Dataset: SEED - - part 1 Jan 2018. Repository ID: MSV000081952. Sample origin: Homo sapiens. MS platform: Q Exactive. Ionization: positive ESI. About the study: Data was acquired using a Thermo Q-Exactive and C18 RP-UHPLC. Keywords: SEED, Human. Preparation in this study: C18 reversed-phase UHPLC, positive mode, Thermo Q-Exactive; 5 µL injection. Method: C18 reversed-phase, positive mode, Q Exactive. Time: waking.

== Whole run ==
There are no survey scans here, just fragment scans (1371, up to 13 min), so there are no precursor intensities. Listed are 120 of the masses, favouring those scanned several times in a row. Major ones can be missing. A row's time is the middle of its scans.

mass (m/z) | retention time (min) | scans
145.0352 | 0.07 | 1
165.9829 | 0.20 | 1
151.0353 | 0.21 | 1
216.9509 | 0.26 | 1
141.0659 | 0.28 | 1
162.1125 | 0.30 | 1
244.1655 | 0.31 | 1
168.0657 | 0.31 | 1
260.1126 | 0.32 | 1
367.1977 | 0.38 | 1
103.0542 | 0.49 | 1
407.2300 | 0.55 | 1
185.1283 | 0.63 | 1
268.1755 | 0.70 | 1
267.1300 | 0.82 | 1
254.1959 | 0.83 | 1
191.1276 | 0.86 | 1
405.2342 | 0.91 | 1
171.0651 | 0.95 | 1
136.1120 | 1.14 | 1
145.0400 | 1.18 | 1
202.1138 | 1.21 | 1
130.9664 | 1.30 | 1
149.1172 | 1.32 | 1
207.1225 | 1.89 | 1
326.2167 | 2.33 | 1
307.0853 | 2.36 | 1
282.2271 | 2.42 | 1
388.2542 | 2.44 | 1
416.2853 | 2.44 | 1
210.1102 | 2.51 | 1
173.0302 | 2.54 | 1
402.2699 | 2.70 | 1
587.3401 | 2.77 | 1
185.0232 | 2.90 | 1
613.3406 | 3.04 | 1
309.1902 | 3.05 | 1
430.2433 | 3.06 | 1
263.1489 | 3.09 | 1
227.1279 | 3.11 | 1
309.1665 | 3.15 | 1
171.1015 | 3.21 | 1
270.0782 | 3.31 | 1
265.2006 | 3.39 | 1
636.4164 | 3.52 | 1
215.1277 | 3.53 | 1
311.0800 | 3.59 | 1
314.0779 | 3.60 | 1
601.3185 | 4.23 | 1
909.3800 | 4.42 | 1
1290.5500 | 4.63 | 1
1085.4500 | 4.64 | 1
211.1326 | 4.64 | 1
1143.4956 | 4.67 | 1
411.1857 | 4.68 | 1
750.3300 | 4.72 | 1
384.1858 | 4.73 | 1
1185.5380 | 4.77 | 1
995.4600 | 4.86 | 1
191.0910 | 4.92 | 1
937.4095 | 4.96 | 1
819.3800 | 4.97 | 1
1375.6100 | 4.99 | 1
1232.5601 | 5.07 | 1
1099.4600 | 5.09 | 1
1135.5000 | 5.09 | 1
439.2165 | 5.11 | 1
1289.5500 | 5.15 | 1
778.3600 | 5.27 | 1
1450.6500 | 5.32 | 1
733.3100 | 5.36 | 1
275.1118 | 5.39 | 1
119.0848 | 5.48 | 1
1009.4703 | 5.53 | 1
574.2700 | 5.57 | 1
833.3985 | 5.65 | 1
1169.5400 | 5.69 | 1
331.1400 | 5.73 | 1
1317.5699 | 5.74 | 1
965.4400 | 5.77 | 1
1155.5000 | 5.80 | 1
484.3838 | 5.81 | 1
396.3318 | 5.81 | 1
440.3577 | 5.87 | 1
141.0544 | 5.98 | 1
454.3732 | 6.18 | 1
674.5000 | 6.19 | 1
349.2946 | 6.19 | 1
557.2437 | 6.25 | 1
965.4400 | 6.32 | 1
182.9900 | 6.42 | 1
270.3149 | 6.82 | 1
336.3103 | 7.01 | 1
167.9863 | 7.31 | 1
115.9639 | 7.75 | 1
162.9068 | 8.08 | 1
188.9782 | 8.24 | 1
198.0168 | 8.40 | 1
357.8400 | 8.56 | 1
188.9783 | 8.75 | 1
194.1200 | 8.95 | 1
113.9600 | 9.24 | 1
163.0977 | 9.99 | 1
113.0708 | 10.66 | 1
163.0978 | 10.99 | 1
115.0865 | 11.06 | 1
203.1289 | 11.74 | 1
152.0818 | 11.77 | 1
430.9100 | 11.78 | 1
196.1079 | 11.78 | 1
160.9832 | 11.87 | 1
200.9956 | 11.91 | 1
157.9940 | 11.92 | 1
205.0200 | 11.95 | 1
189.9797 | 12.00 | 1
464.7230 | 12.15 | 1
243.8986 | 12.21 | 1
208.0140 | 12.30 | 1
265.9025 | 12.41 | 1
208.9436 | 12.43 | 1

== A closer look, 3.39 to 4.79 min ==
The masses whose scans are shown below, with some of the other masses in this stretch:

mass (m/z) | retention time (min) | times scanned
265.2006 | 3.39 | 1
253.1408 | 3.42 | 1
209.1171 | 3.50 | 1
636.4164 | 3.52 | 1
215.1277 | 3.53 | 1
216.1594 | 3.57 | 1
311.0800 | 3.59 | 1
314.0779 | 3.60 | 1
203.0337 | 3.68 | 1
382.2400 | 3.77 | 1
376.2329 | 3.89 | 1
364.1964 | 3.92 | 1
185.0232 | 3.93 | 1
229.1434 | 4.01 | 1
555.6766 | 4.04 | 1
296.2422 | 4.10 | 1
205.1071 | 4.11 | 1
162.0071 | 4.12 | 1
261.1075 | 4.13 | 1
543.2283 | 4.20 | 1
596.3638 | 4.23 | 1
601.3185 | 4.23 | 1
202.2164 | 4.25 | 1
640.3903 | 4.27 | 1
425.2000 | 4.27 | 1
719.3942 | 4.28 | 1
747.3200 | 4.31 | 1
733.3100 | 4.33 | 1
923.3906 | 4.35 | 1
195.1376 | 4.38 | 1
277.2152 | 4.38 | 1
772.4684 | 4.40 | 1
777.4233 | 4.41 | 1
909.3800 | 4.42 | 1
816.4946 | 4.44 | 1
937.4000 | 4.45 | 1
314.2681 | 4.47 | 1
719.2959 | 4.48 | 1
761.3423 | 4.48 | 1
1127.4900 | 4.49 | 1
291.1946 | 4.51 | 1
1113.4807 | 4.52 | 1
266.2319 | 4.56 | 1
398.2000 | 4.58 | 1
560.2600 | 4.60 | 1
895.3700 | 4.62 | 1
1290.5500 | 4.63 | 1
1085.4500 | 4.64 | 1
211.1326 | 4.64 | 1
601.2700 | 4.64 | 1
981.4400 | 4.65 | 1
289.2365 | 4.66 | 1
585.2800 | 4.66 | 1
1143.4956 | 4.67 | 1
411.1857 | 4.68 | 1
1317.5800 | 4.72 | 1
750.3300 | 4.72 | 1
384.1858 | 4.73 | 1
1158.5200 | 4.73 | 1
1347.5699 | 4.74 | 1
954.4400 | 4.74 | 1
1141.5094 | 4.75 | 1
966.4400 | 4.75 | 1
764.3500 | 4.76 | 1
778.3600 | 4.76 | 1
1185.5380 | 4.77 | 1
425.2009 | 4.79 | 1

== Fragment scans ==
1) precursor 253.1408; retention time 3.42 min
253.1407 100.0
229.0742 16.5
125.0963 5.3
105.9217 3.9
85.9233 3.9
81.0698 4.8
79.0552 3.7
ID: Ion formula C12H22NaO4+; adduct and structure open. Another ion of the same compound would help confirm this.

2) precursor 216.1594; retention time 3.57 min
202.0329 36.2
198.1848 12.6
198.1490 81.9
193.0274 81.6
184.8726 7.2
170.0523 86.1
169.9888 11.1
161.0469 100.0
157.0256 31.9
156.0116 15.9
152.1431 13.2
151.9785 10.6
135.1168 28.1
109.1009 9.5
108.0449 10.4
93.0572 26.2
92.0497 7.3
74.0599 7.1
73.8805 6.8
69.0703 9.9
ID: C11H22NO3+; most likely C11H21NO3 as [M+H]+. No structure assigned. Some main peaks are unassigned, so the spectrum may be mixed.

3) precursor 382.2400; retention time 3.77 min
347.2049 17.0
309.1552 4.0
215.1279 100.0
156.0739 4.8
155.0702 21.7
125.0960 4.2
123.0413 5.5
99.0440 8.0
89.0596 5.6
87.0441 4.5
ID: By mass alone: 155.0702 C8H11O3+, 99.0440 C5H7O2+, 89.0596 C4H9O2+.

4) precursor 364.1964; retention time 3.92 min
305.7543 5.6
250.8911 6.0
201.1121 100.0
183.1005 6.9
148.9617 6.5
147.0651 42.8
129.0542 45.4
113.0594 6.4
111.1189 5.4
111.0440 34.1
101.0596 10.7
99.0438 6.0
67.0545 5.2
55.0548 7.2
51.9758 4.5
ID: Tentatively 6-[4-(5-carboxypentanoyloxy)butoxy]-6-oxohexanoic acid, O=C(O)CCCCC(=O)OCCCCOC(=O)CCCCC(=O)O (C16H26O8, [M+NH4]+). Class: Carboxylic acids and derivatives.
Peaks: 55.0548 C4H7+ | 67.0545 C5H7+ | 99.0438 C5H7O2+ | 101.0596 C5H9O2+ | 111.0440 C6H7O2+ | 113.0594 C6H9O2+ | 129.0542 C6H9O3+ | 147.0651 C6H11O4+ | 201.1121 C10H17O4+
Ranked candidates for C16H26O8 [M+NH4]+: 6-[4-(5-carboxypentanoyloxy)butoxy]-6-oxohexanoic acid, O=C(O)CCCCC(=O)OCCCCOC(=O)CCCCC(=O)O (0.62) | 6-[3-(5-carboxypentanoyloxy)butoxy]-6-oxohexanoic acid, CC(CCOC(=O)CCCCC(=O)O)OC(=O)CCCCC(=O)O (0.15) | not listed (0.23)

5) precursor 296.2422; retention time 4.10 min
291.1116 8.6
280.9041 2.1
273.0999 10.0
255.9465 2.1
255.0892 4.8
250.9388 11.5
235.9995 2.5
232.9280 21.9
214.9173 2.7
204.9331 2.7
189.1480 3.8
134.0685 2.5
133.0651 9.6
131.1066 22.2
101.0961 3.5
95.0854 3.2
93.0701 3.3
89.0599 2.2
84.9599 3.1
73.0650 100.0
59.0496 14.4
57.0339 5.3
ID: C14H34NO5+; most likely C14H30O5 as [M+NH4]+. No structure assigned. Class: Organooxygen compounds.
Peaks: 57.0339 C3H5O+ | 59.0496 C3H7O+ | 73.0650 C4H9O+ | 131.1066 C7H15O2+
Ranked candidates for C14H30O5 [M+NH4]+: 1-methoxy-2-[2-[2-(2-methoxypropoxy)propoxy]propoxy]propane, COCC(C)OCC(C)OCC(C)OCC(C)OC (0.49) | CCC(O)COC(C)COC(C)COC(C)COC (0.06) | COCC(C)OCC(C)OC(C)COC(C)COC (0.04) | not listed (0.41)

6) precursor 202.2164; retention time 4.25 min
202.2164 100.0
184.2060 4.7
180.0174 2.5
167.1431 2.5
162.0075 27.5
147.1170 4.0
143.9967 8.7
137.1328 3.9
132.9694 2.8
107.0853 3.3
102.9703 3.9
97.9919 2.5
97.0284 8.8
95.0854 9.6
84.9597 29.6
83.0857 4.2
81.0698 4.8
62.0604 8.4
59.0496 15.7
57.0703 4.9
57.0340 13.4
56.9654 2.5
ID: Best ion formula, uncertain: C12H28NO+.

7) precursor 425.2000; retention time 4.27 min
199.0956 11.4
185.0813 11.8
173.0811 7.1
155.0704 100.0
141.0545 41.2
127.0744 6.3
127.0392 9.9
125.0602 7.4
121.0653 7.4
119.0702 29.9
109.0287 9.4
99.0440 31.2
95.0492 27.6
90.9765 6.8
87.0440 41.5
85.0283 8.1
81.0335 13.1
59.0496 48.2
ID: Best ion formula, uncertain: C18H33O11+.
Peaks: 59.0496 C3H7O+ | 81.0335 C5H5O+ | 85.0283 C4H5O2+ | 87.0440 C4H7O2+ | 95.0492 C6H7O+ | 99.0440 C5H7O2+ | 109.0287 C6H5O2+ | 119.0702 C5H11O3+ | 121.0653 C8H9O+ | 125.0602 C7H9O2+ | 127.0392 C6H7O3+ | 127.0744 C7H11O2+ | 141.0545 C7H9O3+ | 155.0704 C8H11O3+ | 173.0811 C8H13O4+ | 185.0813 C9H13O4+ | 199.0956 C10H15O4+

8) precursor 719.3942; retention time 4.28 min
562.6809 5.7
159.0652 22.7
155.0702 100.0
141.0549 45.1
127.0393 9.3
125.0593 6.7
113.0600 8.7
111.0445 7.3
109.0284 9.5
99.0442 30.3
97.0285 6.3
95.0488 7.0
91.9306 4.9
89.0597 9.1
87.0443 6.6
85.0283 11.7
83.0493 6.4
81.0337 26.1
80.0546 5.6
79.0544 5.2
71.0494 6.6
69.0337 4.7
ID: By mass alone: 159.0652 C7H11O4+, 155.0702 C8H11O3+, 141.0549 C7H9O3+, 127.0393 C6H7O3+, 125.0593 C7H9O2+, 113.0600 C6H9O2+, 111.0445 C6H7O2+, 109.0284 C6H5O2+, 99.0442 C5H7O2+, 97.0285 C5H5O2+, 95.0488 C6H7O+, 89.0597 C4H9O2+, 87.0443 C4H7O2+, 85.0283 C4H5O2+, 83.0493 C5H7O+, 81.0337 C5H5O+, 79.0544 C6H7+, 71.0494 C4H7O+. Formula candidates: C46H55O7+, score 0.43.

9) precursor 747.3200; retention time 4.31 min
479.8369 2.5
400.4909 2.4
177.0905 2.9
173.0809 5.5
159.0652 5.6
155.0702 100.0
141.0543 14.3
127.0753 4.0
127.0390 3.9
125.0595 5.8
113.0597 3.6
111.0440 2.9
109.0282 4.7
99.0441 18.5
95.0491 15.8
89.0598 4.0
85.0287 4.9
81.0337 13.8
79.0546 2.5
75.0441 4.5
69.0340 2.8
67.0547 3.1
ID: By mass alone: 173.0809 C8H13O4+, 159.0652 C7H11O4+, 155.0702 C8H11O3+, 141.0543 C7H9O3+, 125.0595 C7H9O2+, 99.0441 C5H7O2+, 95.0491 C6H7O+, 81.0337 C5H5O+. Formula candidates: C31H56O18P+, score 0.34; C38H51O15+, score 0.26; C36H52NaO15+, score 0.09.

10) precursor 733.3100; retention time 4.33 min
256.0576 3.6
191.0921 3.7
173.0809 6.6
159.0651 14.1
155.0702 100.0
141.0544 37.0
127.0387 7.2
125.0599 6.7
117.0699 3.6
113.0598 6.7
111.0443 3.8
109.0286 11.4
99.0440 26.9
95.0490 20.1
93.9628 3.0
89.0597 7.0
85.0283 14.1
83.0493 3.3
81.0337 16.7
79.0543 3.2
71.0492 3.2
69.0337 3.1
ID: By mass alone: 173.0809 C8H13O4+, 159.0651 C7H11O4+, 155.0702 C8H11O3+, 141.0544 C7H9O3+, 127.0387 C6H7O3+, 125.0599 C7H9O2+, 113.0598 C6H9O2+, 109.0286 C6H5O2+, 99.0440 C5H7O2+, 95.0490 C6H7O+, 89.0597 C4H9O2+, 85.0283 C4H5O2+, 81.0337 C5H5O+. Formula candidates: C34H53O15S+, score 0.15.

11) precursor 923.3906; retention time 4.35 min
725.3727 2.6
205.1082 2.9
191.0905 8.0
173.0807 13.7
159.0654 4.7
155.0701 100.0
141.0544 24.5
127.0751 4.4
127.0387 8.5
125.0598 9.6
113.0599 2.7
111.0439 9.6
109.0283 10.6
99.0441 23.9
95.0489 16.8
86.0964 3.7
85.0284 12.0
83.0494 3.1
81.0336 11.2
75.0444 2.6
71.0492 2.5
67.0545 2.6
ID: By mass alone: 155.0701 C8H11O3+, 141.0544 C7H9O3+, 127.0387 C6H7O3+, 125.0598 C7H9O2+, 111.0439 C6H7O2+, 109.0283 C6H5O2+, 99.0441 C5H7O2+, 95.0489 C6H7O+, 85.0284 C4H5O2+, 81.0336 C5H5O+.

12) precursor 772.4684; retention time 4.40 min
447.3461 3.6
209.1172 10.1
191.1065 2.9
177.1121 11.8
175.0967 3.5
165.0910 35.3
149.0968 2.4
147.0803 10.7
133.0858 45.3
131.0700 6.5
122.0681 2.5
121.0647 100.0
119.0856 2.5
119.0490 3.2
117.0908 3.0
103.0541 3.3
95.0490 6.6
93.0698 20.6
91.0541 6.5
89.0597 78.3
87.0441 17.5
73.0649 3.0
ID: Likely OCCOCCOCCOCCOCCOCCOCCOCCOCCOCCOCCOCCOCCOCCOCCOc1ccccc1 (C36H66O16, [M+NH4]+).
Peaks: 87.0441 C4H7O2+ | 89.0597 C4H9O2+ from *CCOCCO | 91.0541 C7H7+ | 93.0698 C7H9+ | 95.0490 C6H7O+ from *Oc1ccccc1 | 121.0647 C8H9O+ from *CCOc1ccccc1 | 131.0700 C6H11O3+ | 133.0858 C6H13O3+ from *CCOCCOCCO | 147.0803 C10H11O+ | 165.0910 C10H13O2+ from *CCOCCOc1ccccc1 | 177.1121 C8H17O4+ from *CCOCCOCCOCCO | 209.1172 C12H17O3+ from *CCOCCOCCOc1ccccc1
Ranked candidates for C36H66O16 [M+NH4]+: OCCOCCOCCOCCOCCOCCOCCOCCOCCOCCOCCOCCOCCOCCOCCOc1ccccc1 (0.72) | not listed (0.28)

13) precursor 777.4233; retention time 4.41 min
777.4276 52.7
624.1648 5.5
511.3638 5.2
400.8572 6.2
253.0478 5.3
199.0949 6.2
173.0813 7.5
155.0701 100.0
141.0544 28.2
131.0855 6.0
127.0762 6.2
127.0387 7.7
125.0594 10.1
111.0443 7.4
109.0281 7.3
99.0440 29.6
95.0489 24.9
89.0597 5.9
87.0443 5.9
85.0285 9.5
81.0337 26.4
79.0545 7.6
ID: Comes out with scan 12, and together they fit one molecule, C36H66O16, as [M+NH4]+ there and [M+Na]+ here. Tentatively OCCOCCOCCOCCOCCOCCOCCOCCOCCOCCOCCOCCOCCOCCOCCOc1ccccc1 (C36H66O16, [M+Na]+). Another ion of the same compound would help confirm this.
Peaks: 79.0545 C6H7+ | 81.0337 C5H5O+ | 85.0285 C4H5O2+ | 87.0443 C4H7O2+ | 89.0597 C4H9O2+ | 95.0489 C6H7O+ | 99.0440 C5H7O2+ | 109.0281 C6H5O2+ | 111.0443 C6H7O2+ | 125.0594 C7H9O2+ | 127.0387 C6H7O3+ | 127.0762 C7H11O2+ | 131.0855 C10H11+ | 141.0544 C7H9O3+ | 155.0701 C8H11O3+ | 173.0813 C8H13O4+ | 199.0949 C8H16NaO4+ | 511.3638 C29H51O7+ | 777.4276 C36H66NaO16+ precursor

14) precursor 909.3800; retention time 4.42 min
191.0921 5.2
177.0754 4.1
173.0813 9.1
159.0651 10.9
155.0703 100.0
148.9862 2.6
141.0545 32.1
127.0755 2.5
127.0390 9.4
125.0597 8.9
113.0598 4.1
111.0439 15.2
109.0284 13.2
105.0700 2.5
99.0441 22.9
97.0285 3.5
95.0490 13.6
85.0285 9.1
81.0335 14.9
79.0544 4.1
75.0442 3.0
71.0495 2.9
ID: By mass alone: 159.0651 C7H11O4+, 155.0703 C8H11O3+, 141.0545 C7H9O3+, 127.0390 C6H7O3+, 125.0597 C7H9O2+, 111.0439 C6H7O2+, 109.0284 C6H5O2+, 99.0441 C5H7O2+, 95.0490 C6H7O+, 85.0285 C4H5O2+, 81.0335 C5H5O+.

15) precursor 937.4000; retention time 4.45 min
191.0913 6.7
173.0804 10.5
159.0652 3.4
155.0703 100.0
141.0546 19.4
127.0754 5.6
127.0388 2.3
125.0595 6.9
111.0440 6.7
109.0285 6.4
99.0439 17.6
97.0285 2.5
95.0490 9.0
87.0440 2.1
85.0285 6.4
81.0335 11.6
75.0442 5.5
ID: By mass alone: 155.0703 C8H11O3+, 141.0546 C7H9O3+, 127.0754 C7H11O2+, 125.0595 C7H9O2+, 111.0440 C6H7O2+, 109.0285 C6H5O2+, 99.0439 C5H7O2+, 95.0490 C6H7O+, 85.0285 C4H5O2+, 81.0335 C5H5O+, 75.0442 C3H7O2+.

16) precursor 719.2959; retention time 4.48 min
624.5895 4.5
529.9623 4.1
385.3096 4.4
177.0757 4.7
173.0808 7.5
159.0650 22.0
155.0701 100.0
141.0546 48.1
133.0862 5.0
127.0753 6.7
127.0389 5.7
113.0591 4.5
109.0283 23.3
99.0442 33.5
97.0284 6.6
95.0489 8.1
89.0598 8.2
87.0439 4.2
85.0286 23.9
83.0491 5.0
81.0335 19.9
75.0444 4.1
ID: By mass alone: 173.0808 C8H13O4+, 159.0650 C7H11O4+, 155.0701 C8H11O3+, 141.0546 C7H9O3+, 133.0862 C6H13O3+, 127.0753 C7H11O2+, 127.0389 C6H7O3+, 109.0283 C6H5O2+, 99.0442 C5H7O2+, 97.0284 C5H5O2+, 95.0489 C6H7O+, 89.0598 C4H9O2+, 85.0286 C4H5O2+, 83.0491 C5H7O+, 81.0335 C5H5O+.

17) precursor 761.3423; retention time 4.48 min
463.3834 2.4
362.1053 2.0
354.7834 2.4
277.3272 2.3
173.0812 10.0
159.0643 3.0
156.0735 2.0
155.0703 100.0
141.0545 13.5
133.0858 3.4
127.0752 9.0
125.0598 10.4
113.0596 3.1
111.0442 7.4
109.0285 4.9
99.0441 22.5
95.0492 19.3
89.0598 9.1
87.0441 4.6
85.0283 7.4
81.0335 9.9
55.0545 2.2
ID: By mass alone: 155.0703 C8H11O3+, 141.0545 C7H9O3+, 127.0752 C7H11O2+, 125.0598 C7H9O2+, 111.0442 C6H7O2+, 99.0441 C5H7O2+, 95.0492 C6H7O+, 89.0598 C4H9O2+, 85.0283 C4H5O2+, 81.0335 C5H5O+.

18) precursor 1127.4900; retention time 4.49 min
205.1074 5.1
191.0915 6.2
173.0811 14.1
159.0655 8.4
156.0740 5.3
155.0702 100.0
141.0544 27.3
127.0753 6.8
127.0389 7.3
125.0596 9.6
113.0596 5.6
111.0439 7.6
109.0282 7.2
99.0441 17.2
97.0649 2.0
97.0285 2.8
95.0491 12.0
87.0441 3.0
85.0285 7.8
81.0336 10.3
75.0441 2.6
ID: Tentatively Demethyl chromomycin A4, COC(C(=O)C(O)C(C)O)C1Cc2cc3cc(OC4CC(OC5CC(O)C(OC)C(C)O5)C(OC(C)=O)C(C)O4)c(C)c(O)c3c(O)c2C(=O)C1OC1CC(OC2CC(OC3CC(C)(O)C(O)C(C)O3)C(O)C(C)O2)C(O)CO1 or a related isomer (C54H78O25, [M+H]+).
Peaks: 81.0336 C5H5O+ | 85.0285 C4H5O2+ | 95.0491 C6H7O+ | 99.0441 C5H7O2+ | 109.0282 C6H5O2+ | 111.0439 C6H7O2+ | 113.0596 C6H9O2+ | 125.0596 C7H9O2+ | 127.0389 C6H7O3+ | 127.0753 C7H11O2+ | 141.0544 C7H9O3+ | 155.0702 C8H11O3+ | 159.0655 C7H11O4+ | 173.0811 C8H13O4+ | 191.0915 C8H15O5+ | 205.1074 C9H17O5+

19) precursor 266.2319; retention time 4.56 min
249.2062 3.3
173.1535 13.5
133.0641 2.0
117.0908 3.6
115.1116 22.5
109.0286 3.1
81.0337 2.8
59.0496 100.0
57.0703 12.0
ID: Tentatively Tri(propylene glycol) butyl ether, CCCCOCC(C)OCC(C)OCC(C)O or a related isomer (C13H28O4, [M+NH4]+). Class: Organooxygen compounds.
Peaks: 57.0703 C4H9+ | 59.0496 C3H7O+ | 115.1116 C7H15O+ | 173.1535 C10H21O2+
Ranked candidates for C13H28O4 [M+NH4]+: Tri(propylene glycol) butyl ether, CCCCOCC(C)OCC(C)OCC(C)O (0.37) | 3-[3-(3-butoxypropoxy)propoxy]propan-1-ol, CCCCOCCCOCCCOCCCO (0.14) | not listed (0.49)

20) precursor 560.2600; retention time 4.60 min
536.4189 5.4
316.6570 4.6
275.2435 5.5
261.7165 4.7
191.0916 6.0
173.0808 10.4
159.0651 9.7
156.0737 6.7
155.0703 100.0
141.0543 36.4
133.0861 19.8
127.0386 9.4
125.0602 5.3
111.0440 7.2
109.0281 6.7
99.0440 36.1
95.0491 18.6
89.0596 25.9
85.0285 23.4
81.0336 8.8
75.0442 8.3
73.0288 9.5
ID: By mass alone: 173.0808 C8H13O4+, 159.0651 C7H11O4+, 155.0703 C8H11O3+, 141.0543 C7H9O3+, 133.0861 C6H13O3+, 127.0386 C6H7O3+, 125.0602 C7H9O2+, 111.0440 C6H7O2+, 109.0281 C6H5O2+, 99.0440 C5H7O2+, 95.0491 C6H7O+, 89.0596 C4H9O2+, 85.0285 C4H5O2+, 81.0336 C5H5O+, 75.0442 C3H7O2+, 73.0288 C3H5O2+. Formula candidates: C28H38N3O9+, score 0.39.

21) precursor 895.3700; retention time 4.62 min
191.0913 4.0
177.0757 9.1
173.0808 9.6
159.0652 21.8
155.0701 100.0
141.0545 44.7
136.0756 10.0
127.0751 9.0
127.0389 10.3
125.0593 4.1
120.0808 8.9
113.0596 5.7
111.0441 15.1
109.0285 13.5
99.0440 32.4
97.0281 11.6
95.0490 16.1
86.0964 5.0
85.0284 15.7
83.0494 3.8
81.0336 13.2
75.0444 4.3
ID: By mass alone: 173.0808 C8H13O4+, 159.0652 C7H11O4+, 155.0701 C8H11O3+, 141.0545 C7H9O3+, 136.0756 C8H10NO+, 127.0751 C7H11O2+, 127.0389 C6H7O3+, 120.0808 C8H10N+, 113.0596 C6H9O2+, 111.0441 C6H7O2+, 109.0285 C6H5O2+, 99.0440 C5H7O2+, 97.0281 C5H5O2+, 95.0490 C6H7O+, 86.0964 C5H12N+, 85.0284 C4H5O2+, 81.0336 C5H5O+.

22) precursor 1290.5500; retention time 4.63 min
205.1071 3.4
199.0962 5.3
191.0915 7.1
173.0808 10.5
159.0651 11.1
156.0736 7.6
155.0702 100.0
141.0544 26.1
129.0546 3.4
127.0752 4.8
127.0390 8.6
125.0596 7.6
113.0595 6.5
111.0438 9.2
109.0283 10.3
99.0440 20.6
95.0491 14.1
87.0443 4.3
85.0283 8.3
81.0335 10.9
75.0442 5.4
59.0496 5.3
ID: By mass alone: 173.0808 C8H13O4+, 159.0651 C7H11O4+, 155.0702 C8H11O3+, 141.0544 C7H9O3+, 127.0390 C6H7O3+, 125.0596 C7H9O2+, 113.0595 C6H9O2+, 111.0438 C6H7O2+, 109.0283 C6H5O2+, 99.0440 C5H7O2+, 95.0491 C6H7O+, 85.0283 C4H5O2+, 81.0335 C5H5O+, 75.0442 C3H7O2+, 59.0496 C3H7O+.

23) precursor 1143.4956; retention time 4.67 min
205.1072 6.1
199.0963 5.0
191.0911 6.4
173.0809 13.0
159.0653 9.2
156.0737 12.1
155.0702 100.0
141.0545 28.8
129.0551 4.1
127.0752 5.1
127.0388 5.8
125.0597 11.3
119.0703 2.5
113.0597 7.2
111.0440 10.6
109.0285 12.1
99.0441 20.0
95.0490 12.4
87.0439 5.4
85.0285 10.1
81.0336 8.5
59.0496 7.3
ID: By mass alone: 173.0809 C8H13O4+, 159.0653 C7H11O4+, 155.0702 C8H11O3+, 141.0545 C7H9O3+, 127.0752 C7H11O2+, 127.0388 C6H7O3+, 125.0597 C7H9O2+, 113.0597 C6H9O2+, 111.0440 C6H7O2+, 109.0285 C6H5O2+, 99.0441 C5H7O2+, 95.0490 C6H7O+, 87.0439 C4H7O2+, 85.0285 C4H5O2+, 81.0336 C5H5O+, 59.0496 C3H7O+.

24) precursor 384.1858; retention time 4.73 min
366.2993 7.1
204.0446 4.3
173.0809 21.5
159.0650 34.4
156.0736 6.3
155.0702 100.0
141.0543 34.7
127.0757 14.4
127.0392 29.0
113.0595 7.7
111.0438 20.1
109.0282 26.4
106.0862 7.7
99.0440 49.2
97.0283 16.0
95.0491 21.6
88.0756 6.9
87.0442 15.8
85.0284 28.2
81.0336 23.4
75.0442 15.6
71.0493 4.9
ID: C15H30NO10+; most likely C15H26O10 as [M+NH4]+. No structure assigned.
Peaks: 71.0493 C4H7O+ | 75.0442 C3H7O2+ | 81.0336 C5H5O+ | 85.0284 C4H5O2+ | 87.0442 C4H7O2+ | 95.0491 C6H7O+ | 97.0283 C5H5O2+ | 99.0440 C5H7O2+ | 109.0282 C6H5O2+ | 111.0438 C6H7O2+ | 113.0595 C6H9O2+ | 127.0392 C6H7O3+ | 127.0757 C7H11O2+ | 141.0543 C7H9O3+ | 155.0702 C8H11O3+ | 159.0650 C7H11O4+ | 173.0809 C8H13O4+

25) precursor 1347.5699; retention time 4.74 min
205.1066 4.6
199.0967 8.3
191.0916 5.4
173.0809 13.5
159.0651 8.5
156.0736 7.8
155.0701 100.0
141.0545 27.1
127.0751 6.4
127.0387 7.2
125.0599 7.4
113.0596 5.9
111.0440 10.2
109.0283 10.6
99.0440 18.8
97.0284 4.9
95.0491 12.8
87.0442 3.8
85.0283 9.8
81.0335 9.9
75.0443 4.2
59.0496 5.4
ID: By mass alone: 173.0809 C8H13O4+, 159.0651 C7H11O4+, 155.0701 C8H11O3+, 141.0545 C7H9O3+, 127.0751 C7H11O2+, 127.0387 C6H7O3+, 125.0599 C7H9O2+, 113.0596 C6H9O2+, 111.0440 C6H7O2+, 109.0283 C6H5O2+, 99.0440 C5H7O2+, 95.0491 C6H7O+, 85.0283 C4H5O2+, 81.0335 C5H5O+, 59.0496 C3H7O+.

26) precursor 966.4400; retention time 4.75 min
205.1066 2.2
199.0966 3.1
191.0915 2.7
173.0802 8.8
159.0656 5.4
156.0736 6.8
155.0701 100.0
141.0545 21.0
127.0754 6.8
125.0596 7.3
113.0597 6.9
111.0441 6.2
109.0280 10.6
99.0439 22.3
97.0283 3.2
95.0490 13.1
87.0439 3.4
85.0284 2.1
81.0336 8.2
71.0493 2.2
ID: By mass alone: 155.0701 C8H11O3+, 141.0545 C7H9O3+, 127.0754 C7H11O2+, 125.0596 C7H9O2+, 113.0597 C6H9O2+, 111.0441 C6H7O2+, 109.0280 C6H5O2+, 99.0439 C5H7O2+, 95.0490 C6H7O+, 81.0336 C5H5O+.

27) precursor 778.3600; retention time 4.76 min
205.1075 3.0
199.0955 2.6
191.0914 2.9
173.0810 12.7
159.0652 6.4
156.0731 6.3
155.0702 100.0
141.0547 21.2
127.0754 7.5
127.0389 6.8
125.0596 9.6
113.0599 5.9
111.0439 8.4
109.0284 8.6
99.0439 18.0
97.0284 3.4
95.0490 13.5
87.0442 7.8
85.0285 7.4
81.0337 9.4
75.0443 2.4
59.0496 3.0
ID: By mass alone: 173.0810 C8H13O4+, 159.0652 C7H11O4+, 155.0702 C8H11O3+, 141.0547 C7H9O3+, 127.0754 C7H11O2+, 127.0389 C6H7O3+, 125.0596 C7H9O2+, 113.0599 C6H9O2+, 111.0439 C6H7O2+, 109.0284 C6H5O2+, 99.0439 C5H7O2+, 95.0490 C6H7O+, 87.0442 C4H7O2+, 85.0285 C4H5O2+, 81.0337 C5H5O+.

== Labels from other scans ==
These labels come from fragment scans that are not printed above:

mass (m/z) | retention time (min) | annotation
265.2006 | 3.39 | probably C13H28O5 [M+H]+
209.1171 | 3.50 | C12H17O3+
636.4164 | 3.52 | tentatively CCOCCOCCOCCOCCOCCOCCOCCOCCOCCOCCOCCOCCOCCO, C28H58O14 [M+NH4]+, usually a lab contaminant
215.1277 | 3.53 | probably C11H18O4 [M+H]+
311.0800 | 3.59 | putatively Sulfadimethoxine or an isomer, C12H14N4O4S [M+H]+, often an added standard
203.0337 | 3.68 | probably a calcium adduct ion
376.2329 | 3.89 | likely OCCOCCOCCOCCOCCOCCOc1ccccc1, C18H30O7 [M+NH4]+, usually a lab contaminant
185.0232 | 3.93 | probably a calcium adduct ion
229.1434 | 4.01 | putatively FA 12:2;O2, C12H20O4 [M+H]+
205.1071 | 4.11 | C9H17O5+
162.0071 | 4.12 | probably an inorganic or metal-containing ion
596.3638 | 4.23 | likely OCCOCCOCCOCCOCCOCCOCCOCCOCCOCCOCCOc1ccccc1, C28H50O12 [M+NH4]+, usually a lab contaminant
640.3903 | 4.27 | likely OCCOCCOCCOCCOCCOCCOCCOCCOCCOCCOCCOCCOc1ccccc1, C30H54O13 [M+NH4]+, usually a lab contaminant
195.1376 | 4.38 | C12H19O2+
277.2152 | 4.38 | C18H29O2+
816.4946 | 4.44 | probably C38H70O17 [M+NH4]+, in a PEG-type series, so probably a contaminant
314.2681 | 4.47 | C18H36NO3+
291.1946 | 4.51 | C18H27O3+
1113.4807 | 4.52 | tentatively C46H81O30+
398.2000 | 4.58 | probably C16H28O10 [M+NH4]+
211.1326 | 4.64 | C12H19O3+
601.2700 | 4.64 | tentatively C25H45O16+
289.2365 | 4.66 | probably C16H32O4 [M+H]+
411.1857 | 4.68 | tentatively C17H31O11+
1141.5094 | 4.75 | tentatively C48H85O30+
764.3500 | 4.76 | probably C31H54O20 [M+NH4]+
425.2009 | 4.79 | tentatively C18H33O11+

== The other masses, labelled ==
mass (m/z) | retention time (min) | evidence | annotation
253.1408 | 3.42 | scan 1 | probably C12H22NaO4+
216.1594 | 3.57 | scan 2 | probably C11H21NO3 [M+H]+ (the spectrum may be mixed)
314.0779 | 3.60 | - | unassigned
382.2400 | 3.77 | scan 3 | unassigned
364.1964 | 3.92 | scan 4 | tentatively 6-[4-(5-carboxypentanoyloxy)butoxy]-6-oxohexanoic acid, C16H26O8 [M+NH4]+, usually a lab contaminant
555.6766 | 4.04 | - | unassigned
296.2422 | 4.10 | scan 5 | probably C14H30O5 [M+NH4]+
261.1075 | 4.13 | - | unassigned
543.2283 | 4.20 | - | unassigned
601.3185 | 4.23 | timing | probably [M+Na]+ of the molecule that gives 596.3638 (likely OCCOCCOCCOCCOCCOCCOCCOCCOCCOCCOCCOc1ccccc1), usually a lab contaminant
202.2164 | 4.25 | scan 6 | tentatively C12H28NO+
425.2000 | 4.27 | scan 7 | tentatively C18H33O11+
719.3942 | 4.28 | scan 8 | unassigned
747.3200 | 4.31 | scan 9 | unassigned
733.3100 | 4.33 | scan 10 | unassigned
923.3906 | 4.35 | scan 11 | unassigned
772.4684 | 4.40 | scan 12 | likely OCCOCCOCCOCCOCCOCCOCCOCCOCCOCCOCCOCCOCCOCCOCCOc1ccccc1, C36H66O16 [M+NH4]+, usually a lab contaminant
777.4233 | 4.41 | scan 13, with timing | probably [M+Na]+ of the molecule that gives 772.4684 (C36H66O16), usually a lab contaminant
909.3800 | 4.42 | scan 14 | unassigned
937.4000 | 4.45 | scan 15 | unassigned
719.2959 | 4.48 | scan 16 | unassigned
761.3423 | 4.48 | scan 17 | unassigned
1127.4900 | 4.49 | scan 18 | tentatively Demethyl chromomycin A4 or an isomer, C54H78O25 [M+H]+
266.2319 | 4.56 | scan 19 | tentatively Tri(propylene glycol) butyl ether or an isomer, C13H28O4 [M+NH4]+, usually a lab contaminant
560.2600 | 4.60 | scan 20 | unassigned
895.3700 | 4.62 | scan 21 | unassigned
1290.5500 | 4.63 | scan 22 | unassigned
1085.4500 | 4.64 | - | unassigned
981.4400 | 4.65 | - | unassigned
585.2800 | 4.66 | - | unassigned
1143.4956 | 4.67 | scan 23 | unassigned
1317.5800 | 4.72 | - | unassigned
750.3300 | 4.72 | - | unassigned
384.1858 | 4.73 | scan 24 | probably C15H26O10 [M+NH4]+
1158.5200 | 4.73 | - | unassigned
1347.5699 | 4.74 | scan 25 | unassigned
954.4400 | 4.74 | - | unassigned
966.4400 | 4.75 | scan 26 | unassigned
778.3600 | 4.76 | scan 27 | unassigned
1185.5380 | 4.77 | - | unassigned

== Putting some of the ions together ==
- At 4.23 min, 2 masses probably come from one molecule, likely OCCOCCOCCOCCOCCOCCOCCOCCOCCOCCOCCOc1ccccc1 (C28H50O12), usually a lab contaminant: 596.3638 [M+NH4]+ and 601.3185 [M+Na]+.
- At 4.40 min, 2 masses probably come from one molecule, likely OCCOCCOCCOCCOCCOCCOCCOCCOCCOCCOCCOCCOCCOCCOCCOc1ccccc1 (C36H66O16), usually a lab contaminant: 772.4684 [M+NH4]+ and 777.4233 [M+Na]+.